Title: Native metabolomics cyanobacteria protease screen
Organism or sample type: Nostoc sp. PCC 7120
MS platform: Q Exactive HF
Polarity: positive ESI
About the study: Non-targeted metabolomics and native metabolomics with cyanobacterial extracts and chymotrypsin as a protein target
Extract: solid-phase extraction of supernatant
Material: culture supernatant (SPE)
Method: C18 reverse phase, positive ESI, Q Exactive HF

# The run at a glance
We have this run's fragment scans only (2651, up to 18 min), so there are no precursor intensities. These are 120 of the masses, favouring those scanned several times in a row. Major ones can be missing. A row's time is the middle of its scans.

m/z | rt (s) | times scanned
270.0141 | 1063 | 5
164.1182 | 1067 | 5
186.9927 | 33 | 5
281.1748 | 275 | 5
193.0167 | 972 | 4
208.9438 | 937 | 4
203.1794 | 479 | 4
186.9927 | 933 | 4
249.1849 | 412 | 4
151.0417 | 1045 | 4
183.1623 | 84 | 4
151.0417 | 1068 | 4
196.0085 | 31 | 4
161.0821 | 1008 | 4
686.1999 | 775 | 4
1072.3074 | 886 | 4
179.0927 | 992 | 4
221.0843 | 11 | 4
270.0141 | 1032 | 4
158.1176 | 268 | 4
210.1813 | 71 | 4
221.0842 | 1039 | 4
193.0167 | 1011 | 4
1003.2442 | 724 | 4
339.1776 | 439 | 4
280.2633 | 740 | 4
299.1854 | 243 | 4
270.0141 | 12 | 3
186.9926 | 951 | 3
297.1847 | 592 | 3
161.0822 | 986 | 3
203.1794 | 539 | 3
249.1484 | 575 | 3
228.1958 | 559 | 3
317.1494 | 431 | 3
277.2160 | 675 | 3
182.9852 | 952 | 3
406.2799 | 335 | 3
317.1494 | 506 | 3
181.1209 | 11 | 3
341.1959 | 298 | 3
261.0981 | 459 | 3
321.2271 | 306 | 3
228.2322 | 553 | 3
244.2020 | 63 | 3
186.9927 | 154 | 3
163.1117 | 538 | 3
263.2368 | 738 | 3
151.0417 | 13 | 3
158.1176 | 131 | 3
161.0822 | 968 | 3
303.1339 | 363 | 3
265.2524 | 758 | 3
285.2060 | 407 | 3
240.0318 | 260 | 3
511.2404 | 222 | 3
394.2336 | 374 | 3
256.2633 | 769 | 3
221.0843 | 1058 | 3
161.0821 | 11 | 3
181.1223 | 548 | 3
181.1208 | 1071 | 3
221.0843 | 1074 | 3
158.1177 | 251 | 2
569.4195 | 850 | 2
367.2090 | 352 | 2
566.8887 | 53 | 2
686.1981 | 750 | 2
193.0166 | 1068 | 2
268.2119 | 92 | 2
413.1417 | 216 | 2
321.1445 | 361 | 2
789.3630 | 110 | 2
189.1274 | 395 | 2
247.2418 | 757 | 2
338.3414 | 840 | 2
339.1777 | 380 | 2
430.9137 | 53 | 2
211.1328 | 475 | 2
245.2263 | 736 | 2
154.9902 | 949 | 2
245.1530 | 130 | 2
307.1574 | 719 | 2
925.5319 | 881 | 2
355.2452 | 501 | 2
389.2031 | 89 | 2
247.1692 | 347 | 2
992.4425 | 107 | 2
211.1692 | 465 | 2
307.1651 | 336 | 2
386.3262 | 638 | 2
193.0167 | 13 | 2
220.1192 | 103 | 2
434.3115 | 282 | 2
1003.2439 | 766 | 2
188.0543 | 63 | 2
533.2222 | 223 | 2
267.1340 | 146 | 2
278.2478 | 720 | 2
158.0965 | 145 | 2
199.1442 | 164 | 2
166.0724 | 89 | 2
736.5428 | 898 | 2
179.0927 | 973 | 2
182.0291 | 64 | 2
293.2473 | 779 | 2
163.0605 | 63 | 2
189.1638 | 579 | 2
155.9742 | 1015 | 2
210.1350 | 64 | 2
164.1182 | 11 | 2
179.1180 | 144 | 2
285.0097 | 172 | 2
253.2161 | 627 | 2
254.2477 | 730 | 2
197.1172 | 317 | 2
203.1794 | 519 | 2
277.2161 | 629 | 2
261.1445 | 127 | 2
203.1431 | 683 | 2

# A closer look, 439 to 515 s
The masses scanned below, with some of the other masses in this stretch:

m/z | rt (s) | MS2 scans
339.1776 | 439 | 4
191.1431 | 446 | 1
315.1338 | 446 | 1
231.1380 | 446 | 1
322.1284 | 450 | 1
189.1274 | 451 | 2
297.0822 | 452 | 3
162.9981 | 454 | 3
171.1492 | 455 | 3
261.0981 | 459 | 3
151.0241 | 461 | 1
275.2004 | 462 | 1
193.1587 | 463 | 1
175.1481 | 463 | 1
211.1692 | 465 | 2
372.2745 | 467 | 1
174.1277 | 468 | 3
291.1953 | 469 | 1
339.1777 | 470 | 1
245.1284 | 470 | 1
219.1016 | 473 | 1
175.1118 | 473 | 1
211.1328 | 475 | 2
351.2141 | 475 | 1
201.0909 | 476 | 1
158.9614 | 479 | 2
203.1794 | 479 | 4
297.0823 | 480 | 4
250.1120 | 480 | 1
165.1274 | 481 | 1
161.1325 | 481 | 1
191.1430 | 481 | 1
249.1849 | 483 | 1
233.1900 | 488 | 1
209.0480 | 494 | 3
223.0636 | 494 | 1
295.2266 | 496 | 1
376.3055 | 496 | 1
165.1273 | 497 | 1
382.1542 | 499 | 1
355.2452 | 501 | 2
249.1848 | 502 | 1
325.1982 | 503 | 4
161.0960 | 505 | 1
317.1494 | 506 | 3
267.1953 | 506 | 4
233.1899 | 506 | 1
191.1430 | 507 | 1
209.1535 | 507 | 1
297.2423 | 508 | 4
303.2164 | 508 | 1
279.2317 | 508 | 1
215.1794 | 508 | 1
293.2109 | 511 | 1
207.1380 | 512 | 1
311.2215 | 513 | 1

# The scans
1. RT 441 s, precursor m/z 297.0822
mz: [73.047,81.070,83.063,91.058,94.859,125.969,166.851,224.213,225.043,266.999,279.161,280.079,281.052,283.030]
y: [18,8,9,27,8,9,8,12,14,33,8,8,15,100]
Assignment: Reads as iron adduct ion (FeC10H25O4S+).

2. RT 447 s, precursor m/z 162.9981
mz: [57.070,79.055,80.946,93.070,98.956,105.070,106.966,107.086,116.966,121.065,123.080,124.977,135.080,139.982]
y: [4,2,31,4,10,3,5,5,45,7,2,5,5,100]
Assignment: Likely inorganic or metal-containing ion.

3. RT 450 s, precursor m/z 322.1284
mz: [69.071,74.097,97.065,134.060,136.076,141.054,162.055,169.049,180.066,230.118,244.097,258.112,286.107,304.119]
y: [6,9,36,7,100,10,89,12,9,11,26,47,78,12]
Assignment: C16H20NO6+; most likely C16H19NO6 as [M+H]+. No structure assigned.
Peak formulas, by exact mass:
  304.119 C16H18NO5+ (loss of H2O)
  258.112 C15H16NO3+ (loss of CH2O2 + H2O)
  244.097 C14H14NO3+ (loss of C2H6O3)
  230.118 C14H16NO2+ (loss of C2H4O4)
  180.066 C9H10NO3+
  169.049 C8H9O4+
  162.055 C9H8NO2+
  141.054 C7H9O3+
  136.076 C8H10NO+
  134.060 C8H8NO+
  97.065 C6H9O+
  74.097 C4H12N+
  69.071 C5H9+

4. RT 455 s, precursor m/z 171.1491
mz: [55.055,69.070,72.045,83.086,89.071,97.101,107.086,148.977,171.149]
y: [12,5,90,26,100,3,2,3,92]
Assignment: C9H19N2O+; most likely C9H18N2O as [M+H]+. No structure assigned.
Peak formulas, by exact mass:
  171.149 C9H19N2O+ (precursor)
  89.071 C3H9N2O+ (loss of C6H10)
  83.086 C6H11+ (loss of C3H8N2O)
  72.045 C3H6NO+ (loss of C6H13N)
  69.070 C5H9+
  55.055 C4H7+
Candidates for C9H18N2O [M+H]+, with the chance of each:
  3-Cyclohexyl-1,1-dimethylurea, CN(C)C(=O)NC1CCCCC1 (0.28)
  none of these (0.72)

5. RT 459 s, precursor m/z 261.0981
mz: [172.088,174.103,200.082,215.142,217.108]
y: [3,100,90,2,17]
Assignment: C12H13N4O3+; most likely C12H12N4O3 as [M+H]+. No structure assigned.
Peak formulas, by exact mass:
  217.108 C11H13N4O+ (loss of CO2)
  200.082 C11H10N3O+ (loss of CH3NO2)
  174.103 C10H12N3+ (loss of C2HNO3)

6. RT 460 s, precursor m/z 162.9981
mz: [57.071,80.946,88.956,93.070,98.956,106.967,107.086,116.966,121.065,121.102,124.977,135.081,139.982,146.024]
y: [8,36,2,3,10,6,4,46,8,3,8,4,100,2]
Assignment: Likely inorganic or metal-containing ion.

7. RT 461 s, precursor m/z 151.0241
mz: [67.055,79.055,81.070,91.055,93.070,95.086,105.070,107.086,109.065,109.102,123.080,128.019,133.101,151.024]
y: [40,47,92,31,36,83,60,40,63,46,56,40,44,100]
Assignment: Ion formula probably C4H7O6+. May be an in-source fragment. Some main peaks are unassigned, so the spectrum may be mixed.

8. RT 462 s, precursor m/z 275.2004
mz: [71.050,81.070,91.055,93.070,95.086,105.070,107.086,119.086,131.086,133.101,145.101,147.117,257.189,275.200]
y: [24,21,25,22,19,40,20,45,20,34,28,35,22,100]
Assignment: The ion is C18H27O2+. Class: Fatty Acyls.
Peak formulas, by exact mass:
  275.200 C18H27O2+ (precursor)
  147.117 C11H15+
  145.101 C11H13+
  133.101 C10H13+
  131.086 C10H11+
  119.086 C9H11+
  107.086 C8H11+
  105.070 C8H9+
  95.086 C7H11+
  93.070 C7H9+
  91.055 C7H7+
  81.070 C6H9+
  71.050 C4H7O+

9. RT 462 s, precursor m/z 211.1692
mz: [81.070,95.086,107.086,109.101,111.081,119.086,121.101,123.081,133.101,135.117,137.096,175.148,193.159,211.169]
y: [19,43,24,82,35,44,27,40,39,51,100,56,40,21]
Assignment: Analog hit: 12-Hydroxy lauric acid | O=C(O)CCCCCCCCCCCO | [M+H-H2O]+ | delta +12.0000 | +C. Ion formula C13H23O2+. The formula is firmer than the structure.
Peak formulas, by exact mass:
  211.169 C13H23O2+ (precursor)
  193.159 C13H21O+ (loss of H2O)
  175.148 C13H19+ (loss of 2 H2O)
  137.096 C9H13O+ (loss of C4H10O)
  135.117 C10H15+ (loss of C3H8O2)
  133.101 C10H13+
  123.081 C8H11O+ (loss of C5H12O)
  121.101 C9H13+ (loss of C4H10O2)
  111.081 C7H11O+
  109.101 C8H13+
  107.086 C8H11+
  95.086 C7H11+
  81.070 C6H9+

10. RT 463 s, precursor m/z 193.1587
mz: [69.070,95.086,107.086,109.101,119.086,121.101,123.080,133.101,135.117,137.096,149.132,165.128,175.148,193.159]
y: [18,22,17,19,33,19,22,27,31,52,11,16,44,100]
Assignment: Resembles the [M+H-2H2O]+ spectrum of 12-Hydroxy lauric acid (O=C(O)CCCCCCCCCCCO, m/z 181.1587); the precursor differs by +C. That gives C13H21O+. Treat the relationship as a lead only.
Peak formulas, by exact mass:
  193.159 C13H21O+ (precursor)
  175.148 C13H19+ (loss of H2O)
  149.132 C11H17+ (loss of C2H4O)
  137.096 C9H13O+ (loss of C4H8)
  135.117 C10H15+ (loss of C3H6O)
  133.101 C10H13+ (loss of C3H8O)
  123.080 C8H11O+ (loss of C5H10)
  121.101 C9H13+ (loss of C4H8O)
  119.086 C9H11+ (loss of C4H10O)
  109.101 C8H13+ (loss of C5H8O)
  107.086 C8H11+ (loss of C5H10O)
  95.086 C7H11+ (loss of C6H10O)
  69.070 C5H9+

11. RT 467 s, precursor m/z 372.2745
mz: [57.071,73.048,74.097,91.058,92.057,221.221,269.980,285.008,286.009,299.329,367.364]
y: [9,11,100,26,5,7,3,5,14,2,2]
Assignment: Ion formula probably C20H38NO5+.
Peak formulas, by exact mass:
  74.097 C4H12N+
  57.071 C4H9+

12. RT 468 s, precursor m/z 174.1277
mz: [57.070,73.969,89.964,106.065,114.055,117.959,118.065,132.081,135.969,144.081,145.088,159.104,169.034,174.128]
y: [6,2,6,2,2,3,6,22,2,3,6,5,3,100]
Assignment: Tentatively 2,2,4-Trimethyl-1,2-dihydroquinoline, CC1=CC(C)(C)Nc2ccccc21 (C12H15N, [M+H]+).
Peak formulas, by exact mass:
  174.128 C12H16N+ (precursor)
  159.104 C11H13N+•
  145.088 C10H11N+•
  144.081 C10H10N+ (loss of C2H6)
  132.081 C9H10N+ (loss of C3H6)
  118.065 C8H8N+ (loss of C4H8)
  106.065 C7H8N+ (loss of C5H8)
  57.070 C4H9+
Candidates for C12H15N [M+H]+, with the chance of each:
  2,2,4-Trimethyl-1,2-dihydroquinoline, CC1=CC(C)(C)Nc2ccccc21 (0.63)
  3-tert-butyl-1H-indole, CC(C)(C)c1c[nH]c2ccccc12 (0.06)
  2-tert-butyl-3H-indole, CC(C)(C)C1=Nc2ccccc2C1 (0.04)
  none of these (0.27)

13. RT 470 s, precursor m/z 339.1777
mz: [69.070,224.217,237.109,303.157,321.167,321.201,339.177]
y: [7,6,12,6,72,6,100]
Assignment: Ion formula probably C16H28NaO6+.

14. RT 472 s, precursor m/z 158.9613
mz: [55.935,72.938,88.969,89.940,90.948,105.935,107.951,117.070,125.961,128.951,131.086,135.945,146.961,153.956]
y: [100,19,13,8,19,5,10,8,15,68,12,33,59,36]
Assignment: Likely salt cluster ion.

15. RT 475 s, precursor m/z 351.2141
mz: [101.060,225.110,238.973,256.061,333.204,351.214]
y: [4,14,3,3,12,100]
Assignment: Ion formula probably C18H32NaO5+.
Peak formulas, by exact mass:
  351.214 C18H32NaO5+ (precursor)
  333.204 C18H30NaO4+ (loss of H2O)
  225.110 C10H18NaO4+
  101.060 C5H9O2+

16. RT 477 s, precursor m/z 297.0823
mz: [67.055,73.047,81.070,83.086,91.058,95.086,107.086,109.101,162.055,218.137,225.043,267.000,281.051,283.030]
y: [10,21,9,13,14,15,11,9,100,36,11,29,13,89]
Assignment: Low-mass fragments fit 95.086 C7H11+, 83.086 C6H11+, 81.070 C6H9+, 67.055 C5H7+.

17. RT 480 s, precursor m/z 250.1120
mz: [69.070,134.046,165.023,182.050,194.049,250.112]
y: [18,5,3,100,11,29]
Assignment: Tentatively N-(3-methylbut-2-enyl)-2-methylsulfanyl-7H-purin-6-amine, CSc1nc(NCC=C(C)C)c2[nH]cnc2n1 (C11H15N5S, [M+H]+).
Peak formulas, by exact mass:
  250.112 C11H16N5S+ (precursor)
  194.049 C7H8N5S+ (loss of C4H8)
  182.050 C6H8N5S+ (loss of C5H8)
  134.046 C5H4N5+
  69.070 C5H9+
Candidates for C11H15N5S [M+H]+, with the chance of each:
  N-(3-methylbut-2-enyl)-2-methylsulfanyl-7H-purin-6-amine, CSc1nc(NCC=C(C)C)c2[nH]cnc2n1 (0.62)
  none of these (0.38)

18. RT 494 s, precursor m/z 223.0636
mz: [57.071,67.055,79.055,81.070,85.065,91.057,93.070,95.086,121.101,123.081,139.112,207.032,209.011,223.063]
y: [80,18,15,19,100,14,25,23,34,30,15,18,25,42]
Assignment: Low-mass fragments fit 95.086 C7H11+, 93.070 C7H9+, 85.065 C5H9O+, 81.070 C6H9+, 79.055 C6H7+.

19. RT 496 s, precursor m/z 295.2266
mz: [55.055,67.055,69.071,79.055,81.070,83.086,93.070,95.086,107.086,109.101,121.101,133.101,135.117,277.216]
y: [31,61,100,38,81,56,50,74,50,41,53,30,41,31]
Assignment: The ion is C18H31O3+.
Peak formulas, by exact mass:
  277.216 C18H29O2+ (loss of H2O)
  135.117 C10H15+
  133.101 C10H13+
  121.101 C9H13+
  109.101 C8H13+
  107.086 C8H11+
  95.086 C7H11+
  93.070 C7H9+
  83.086 C6H11+
  81.070 C6H9+
  79.055 C6H7+
  69.071 C5H9+
  67.055 C5H7+
  55.055 C4H7+

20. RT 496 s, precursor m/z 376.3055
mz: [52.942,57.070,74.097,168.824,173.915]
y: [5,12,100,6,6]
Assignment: Ion formula probably C20H42NO5+.
Peak formulas, by exact mass:
  74.097 C4H12N+
  57.070 C4H9+

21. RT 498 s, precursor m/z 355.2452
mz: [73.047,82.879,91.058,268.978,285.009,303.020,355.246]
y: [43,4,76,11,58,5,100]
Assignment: Likely siloxane background ion.

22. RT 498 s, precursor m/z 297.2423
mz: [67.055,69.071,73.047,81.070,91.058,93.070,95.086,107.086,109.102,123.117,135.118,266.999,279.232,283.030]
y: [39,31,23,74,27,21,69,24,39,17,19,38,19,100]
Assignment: The ion is C18H33O3+.
Peak formulas, by exact mass:
  279.232 C18H31O2+ (loss of H2O)
  135.118 C10H15+
  123.117 C9H15+
  109.102 C8H13+
  107.086 C8H11+
  95.086 C7H11+
  93.070 C7H9+
  81.070 C6H9+
  69.071 C5H9+
  67.055 C5H7+

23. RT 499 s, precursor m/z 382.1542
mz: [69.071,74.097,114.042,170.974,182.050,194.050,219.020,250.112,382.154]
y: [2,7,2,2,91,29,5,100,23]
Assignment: Likely CSc1nc(NCC=C(C)C)c2ncn(C3OC(CO)C(O)C3O)c2n1 (C16H23N5O4S, [M+H]+). Class: Purine nucleosides.
Peak formulas, by exact mass:
  382.154 C16H24N5O4S+ (precursor)
  74.097 C4H12N+
Candidates for C16H23N5O4S [M+H]+, with the chance of each:
  CSc1nc(NCC=C(C)C)c2ncn(C3OC(CO)C(O)C3O)c2n1 (0.77)
  none of these (0.23)

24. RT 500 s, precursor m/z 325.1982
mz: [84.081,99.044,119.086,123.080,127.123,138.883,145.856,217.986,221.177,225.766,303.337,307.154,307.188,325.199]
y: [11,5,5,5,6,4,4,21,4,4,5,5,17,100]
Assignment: Precursor loses H2O to 307.188. Low-mass fragments fit 127.123 C7H15N2+, 123.080 C8H11O+, 99.044 C5H7O2+, 84.081 C5H10N+. Often a marker: 84.081 (lysine or pipecolate immonium); isomers are possible.

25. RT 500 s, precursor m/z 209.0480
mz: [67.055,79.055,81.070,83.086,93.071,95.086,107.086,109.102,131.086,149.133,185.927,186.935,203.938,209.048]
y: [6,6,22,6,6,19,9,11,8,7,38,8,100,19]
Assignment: Likely inorganic or metal-containing ion.

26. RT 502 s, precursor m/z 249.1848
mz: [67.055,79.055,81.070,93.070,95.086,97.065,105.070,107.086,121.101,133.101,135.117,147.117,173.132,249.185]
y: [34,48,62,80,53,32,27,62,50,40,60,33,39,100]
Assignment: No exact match. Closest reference: FA 18:4 ([M+H]+ 277.2162), shifted by -28.0313 (-C2H4). Formula C16H24O2, [M+H]+. Probably C2H4 fewer (chain two carbons shorter); the site is not known. The link is tentative.
Peak formulas, by exact mass:
  249.185 C16H25O2+ (precursor)
  147.117 C11H15+
  135.117 C10H15+
  133.101 C10H13+
  121.101 C9H13+
  107.086 C8H11+
  105.070 C8H9+
  97.065 C6H9O+
  95.086 C7H11+
  93.070 C7H9+
  81.070 C6H9+
  79.055 C6H7+
  67.055 C5H7+

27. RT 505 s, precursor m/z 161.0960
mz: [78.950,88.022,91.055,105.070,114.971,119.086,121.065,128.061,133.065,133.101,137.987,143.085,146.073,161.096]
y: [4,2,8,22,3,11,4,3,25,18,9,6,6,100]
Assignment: The ion is C11H13O+.
Peak formulas, by exact mass:
  161.096 C11H13O+ (precursor)
  146.073 C10H10O+•
  143.085 C11H11+ (loss of H2O)
  133.101 C10H13+ (loss of CO)
  133.065 C9H9O+ (loss of C2H4)
  128.061 C10H8+•
  121.065 C8H9O+ (loss of C3H4)
  119.086 C9H11+ (loss of C2H2O)
  105.070 C8H9+ (loss of C3H4O)
  91.055 C7H7+ (loss of C4H6O)

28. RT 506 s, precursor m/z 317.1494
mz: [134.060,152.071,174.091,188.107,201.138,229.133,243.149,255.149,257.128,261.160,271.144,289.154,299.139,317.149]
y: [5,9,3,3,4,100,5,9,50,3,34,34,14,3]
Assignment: C17H21N2O4+; most likely C17H20N2O4 as [M+H]+. No structure assigned. Class: Tetrapyrroles and derivatives.
Peak formulas, by exact mass:
  317.149 C17H21N2O4+ (precursor)
  299.139 C17H19N2O3+ (loss of H2O)
  289.154 C16H21N2O3+ (loss of CO)
  271.144 C16H19N2O2+ (loss of CH2O2)
  257.128 C15H17N2O2+ (loss of C2H4O2)
  255.149 C16H19N2O+ (loss of CH2O3)
  243.149 C15H19N2O+ (loss of C2H2O3)
  229.133 C14H17N2O+ (loss of C3H4O3)
  152.071 C8H10NO2+
  134.060 C8H8NO+
Candidates for C17H20N2O4 [M+H]+, with the chance of each:
  CCC1=C(C)C(=O)NC1=Cc1[nH]c(C=O)c(CCC(=O)O)c1C (in silico) (0.11)
  CCC1=C(C)C(=Cc2[nH]c(C=O)c(CCC(=O)O)c2C)NC1=O (in silico) (0.05)
  none of these (0.84)

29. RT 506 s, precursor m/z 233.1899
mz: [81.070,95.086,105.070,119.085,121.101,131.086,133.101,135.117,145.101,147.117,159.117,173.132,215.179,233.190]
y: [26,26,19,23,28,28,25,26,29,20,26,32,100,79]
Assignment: The ion is C16H25O+.
Peak formulas, by exact mass:
  233.190 C16H25O+ (precursor)
  215.179 C16H23+ (loss of H2O)
  173.132 C13H17+ (loss of C3H8O)
  159.117 C12H15+ (loss of C4H10O)
  147.117 C11H15+ (loss of C5H10O)
  145.101 C11H13+ (loss of C5H12O)
  135.117 C10H15+ (loss of C6H10O)
  133.101 C10H13+
  131.086 C10H11+
  121.101 C9H13+
  119.085 C9H11+
  105.070 C8H9+
  95.086 C7H11+
  81.070 C6H9+

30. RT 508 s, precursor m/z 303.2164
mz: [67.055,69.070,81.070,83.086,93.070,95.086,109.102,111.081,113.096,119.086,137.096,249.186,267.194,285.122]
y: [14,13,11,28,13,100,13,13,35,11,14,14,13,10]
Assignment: The ion is C16H31O5+.
Peak formulas, by exact mass:
  249.186 C16H25O2+ (loss of 3 H2O)
  137.096 C9H13O+
  119.086 C9H11+
  113.096 C7H13O+
  111.081 C7H11O+
  109.102 C8H13+
  95.086 C7H11+
  93.070 C7H9+
  83.086 C6H11+
  81.070 C6H9+
  69.070 C5H9+
  67.055 C5H7+

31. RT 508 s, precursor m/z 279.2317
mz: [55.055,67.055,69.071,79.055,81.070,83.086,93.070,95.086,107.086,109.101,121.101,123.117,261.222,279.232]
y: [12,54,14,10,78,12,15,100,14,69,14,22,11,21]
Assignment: The ion is C18H31O2+. Class: Fatty Acyls.
Peak formulas, by exact mass:
  279.232 C18H31O2+ (precursor)
  261.222 C18H29O+ (loss of H2O)
  123.117 C9H15+
  121.101 C9H13+
  109.101 C8H13+
  107.086 C8H11+
  95.086 C7H11+
  93.070 C7H9+
  83.086 C6H11+
  81.070 C6H9+
  79.055 C6H7+
  69.071 C5H9+
  67.055 C5H7+
  55.055 C4H7+

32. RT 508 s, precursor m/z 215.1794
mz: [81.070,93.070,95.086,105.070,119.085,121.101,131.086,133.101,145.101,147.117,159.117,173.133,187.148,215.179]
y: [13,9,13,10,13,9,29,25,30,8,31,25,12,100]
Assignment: The ion is C16H23+.
Peak formulas, by exact mass:
  215.179 C16H23+ (precursor)
  187.148 C14H19+ (loss of C2H4)
  173.133 C13H17+ (loss of C3H6)
  159.117 C12H15+ (loss of C4H8)
  147.117 C11H15+ (loss of C5H8)
  145.101 C11H13+ (loss of C5H10)
  133.101 C10H13+ (loss of C6H10)
  131.086 C10H11+ (loss of C6H12)
  121.101 C9H13+ (loss of C7H10)
  119.085 C9H11+ (loss of C7H12)
  105.070 C8H9+
  95.086 C7H11+
  93.070 C7H9+
  81.070 C6H9+

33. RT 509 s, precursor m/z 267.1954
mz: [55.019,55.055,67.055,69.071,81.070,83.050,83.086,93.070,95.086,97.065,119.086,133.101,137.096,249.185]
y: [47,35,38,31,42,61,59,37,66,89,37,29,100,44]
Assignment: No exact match. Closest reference: FA 18:3;O2 ([M+H-H2O]+ 293.2111), shifted by -26.0157 (-C2H2). That gives C16H27O3+. The link is tentative.
Peak formulas, by exact mass:
  249.185 C16H25O2+ (loss of H2O)
  137.096 C9H13O+
  133.101 C10H13+
  119.086 C9H11+
  97.065 C6H9O+
  95.086 C7H11+
  93.070 C7H9+
  83.086 C6H11+
  83.050 C5H7O+
  81.070 C6H9+
  69.071 C5H9+
  67.055 C5H7+
  55.055 C4H7+
  55.019 C3H3O+

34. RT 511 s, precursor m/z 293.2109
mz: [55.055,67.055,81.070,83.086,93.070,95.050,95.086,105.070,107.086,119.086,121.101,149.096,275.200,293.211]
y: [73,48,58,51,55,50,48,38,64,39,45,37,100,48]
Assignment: The ion is C18H29O3+. Class: Fatty Acyls.
Peak formulas, by exact mass:
  293.211 C18H29O3+ (precursor)
  275.200 C18H27O2+ (loss of H2O)
  149.096 C10H13O+
  121.101 C9H13+
  119.086 C9H11+
  107.086 C8H11+
  105.070 C8H9+
  95.086 C7H11+
  95.050 C6H7O+
  93.070 C7H9+
  83.086 C6H11+
  81.070 C6H9+
  67.055 C5H7+
  55.055 C4H7+

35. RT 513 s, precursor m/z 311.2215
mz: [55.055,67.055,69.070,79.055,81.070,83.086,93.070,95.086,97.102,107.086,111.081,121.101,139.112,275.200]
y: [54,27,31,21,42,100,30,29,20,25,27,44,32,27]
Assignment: The ion is C18H31O4+.
Peak formulas, by exact mass:
  139.112 C9H15O+
  121.101 C9H13+
  111.081 C7H11O+
  107.086 C8H11+
  97.102 C7H13+
  95.086 C7H11+
  93.070 C7H9+
  83.086 C6H11+
  81.070 C6H9+
  79.055 C6H7+
  69.070 C5H9+
  67.055 C5H7+
  55.055 C4H7+

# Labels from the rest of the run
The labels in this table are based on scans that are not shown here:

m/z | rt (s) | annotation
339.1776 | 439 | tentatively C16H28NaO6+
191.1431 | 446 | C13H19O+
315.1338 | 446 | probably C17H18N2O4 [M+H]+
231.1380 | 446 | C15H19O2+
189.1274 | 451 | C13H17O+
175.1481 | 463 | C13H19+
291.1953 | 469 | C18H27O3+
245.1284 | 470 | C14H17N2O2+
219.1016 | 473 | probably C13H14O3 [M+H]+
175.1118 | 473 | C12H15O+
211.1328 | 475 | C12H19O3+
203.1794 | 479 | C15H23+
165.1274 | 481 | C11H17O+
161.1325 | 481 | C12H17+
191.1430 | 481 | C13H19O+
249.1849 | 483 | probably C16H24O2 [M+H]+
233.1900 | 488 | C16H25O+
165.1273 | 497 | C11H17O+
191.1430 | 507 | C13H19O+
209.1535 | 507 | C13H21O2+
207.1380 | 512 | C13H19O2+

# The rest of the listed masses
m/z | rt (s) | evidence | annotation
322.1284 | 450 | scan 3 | probably C16H19NO6 [M+H]+
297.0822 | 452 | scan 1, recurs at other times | probably an iron adduct ion (perhaps background, or a peak's tail)
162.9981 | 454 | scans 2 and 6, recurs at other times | probably an inorganic or metal-containing ion (perhaps background, or a peak's tail)
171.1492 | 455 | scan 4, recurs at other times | probably C9H18N2O [M+H]+ (perhaps background, or a peak's tail)
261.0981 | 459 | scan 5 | probably C12H12N4O3 [M+H]+
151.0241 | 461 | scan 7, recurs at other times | tentatively C4H7O6+ (the spectrum may be mixed) (perhaps background, or a peak's tail)
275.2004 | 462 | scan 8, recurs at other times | C18H27O2+ (perhaps background, or a peak's tail)
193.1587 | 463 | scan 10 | C13H21O+
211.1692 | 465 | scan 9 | C13H23O2+
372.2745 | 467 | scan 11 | tentatively C20H38NO5+
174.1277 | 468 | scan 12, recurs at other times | tentatively 2,2,4-Trimethyl-1,2-dihydroquinoline, C12H15N [M+H]+, usually a lab contaminant (perhaps background, or a peak's tail)
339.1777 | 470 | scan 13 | tentatively C16H28NaO6+
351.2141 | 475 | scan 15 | tentatively C18H32NaO5+
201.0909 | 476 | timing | probably [M+H-H2O]+ of the molecule that gives 219.1016 (C13H14O3)
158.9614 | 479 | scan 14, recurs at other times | probably a salt cluster ion (perhaps background, or a peak's tail)
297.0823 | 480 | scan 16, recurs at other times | unknown (perhaps background, or a peak's tail)
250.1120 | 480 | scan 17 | tentatively N-(3-methylbut-2-enyl)-2-methylsulfanyl-7H-purin-6-amine, C11H15N5S [M+H]+
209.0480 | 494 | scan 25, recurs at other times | probably an inorganic or metal-containing ion (perhaps background, or a peak's tail)
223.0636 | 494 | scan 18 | unknown
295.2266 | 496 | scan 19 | C18H31O3+
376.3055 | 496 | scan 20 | tentatively C20H42NO5+
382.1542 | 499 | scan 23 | likely CSc1nc(NCC=C(C)C)c2ncn(C3OC(CO)C(O)C3O)c2n1, C16H23N5O4S [M+H]+
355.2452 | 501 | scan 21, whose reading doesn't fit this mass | unknown
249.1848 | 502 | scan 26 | probably C16H24O2 [M+H]+
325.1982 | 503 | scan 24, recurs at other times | unknown (perhaps background, or a peak's tail)
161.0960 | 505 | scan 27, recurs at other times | C11H13O+ (perhaps background, or a peak's tail)
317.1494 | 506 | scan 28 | probably C17H20N2O4 [M+H]+
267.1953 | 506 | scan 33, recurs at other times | C16H27O3+ (perhaps background, or a peak's tail)
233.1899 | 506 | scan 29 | C16H25O+
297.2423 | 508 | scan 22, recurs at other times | C18H33O3+ (perhaps background, or a peak's tail)
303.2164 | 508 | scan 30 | C16H31O5+
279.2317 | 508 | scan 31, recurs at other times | C18H31O2+ (perhaps background, or a peak's tail)
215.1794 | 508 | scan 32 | C16H23+
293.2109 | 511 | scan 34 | C18H29O3+
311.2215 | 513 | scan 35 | C18H31O4+

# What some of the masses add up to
- At 473 s, 2 masses probably come from one molecule, C13H14O3: 219.1016 [M+H]+ and 201.0909 [M+H-H2O]+.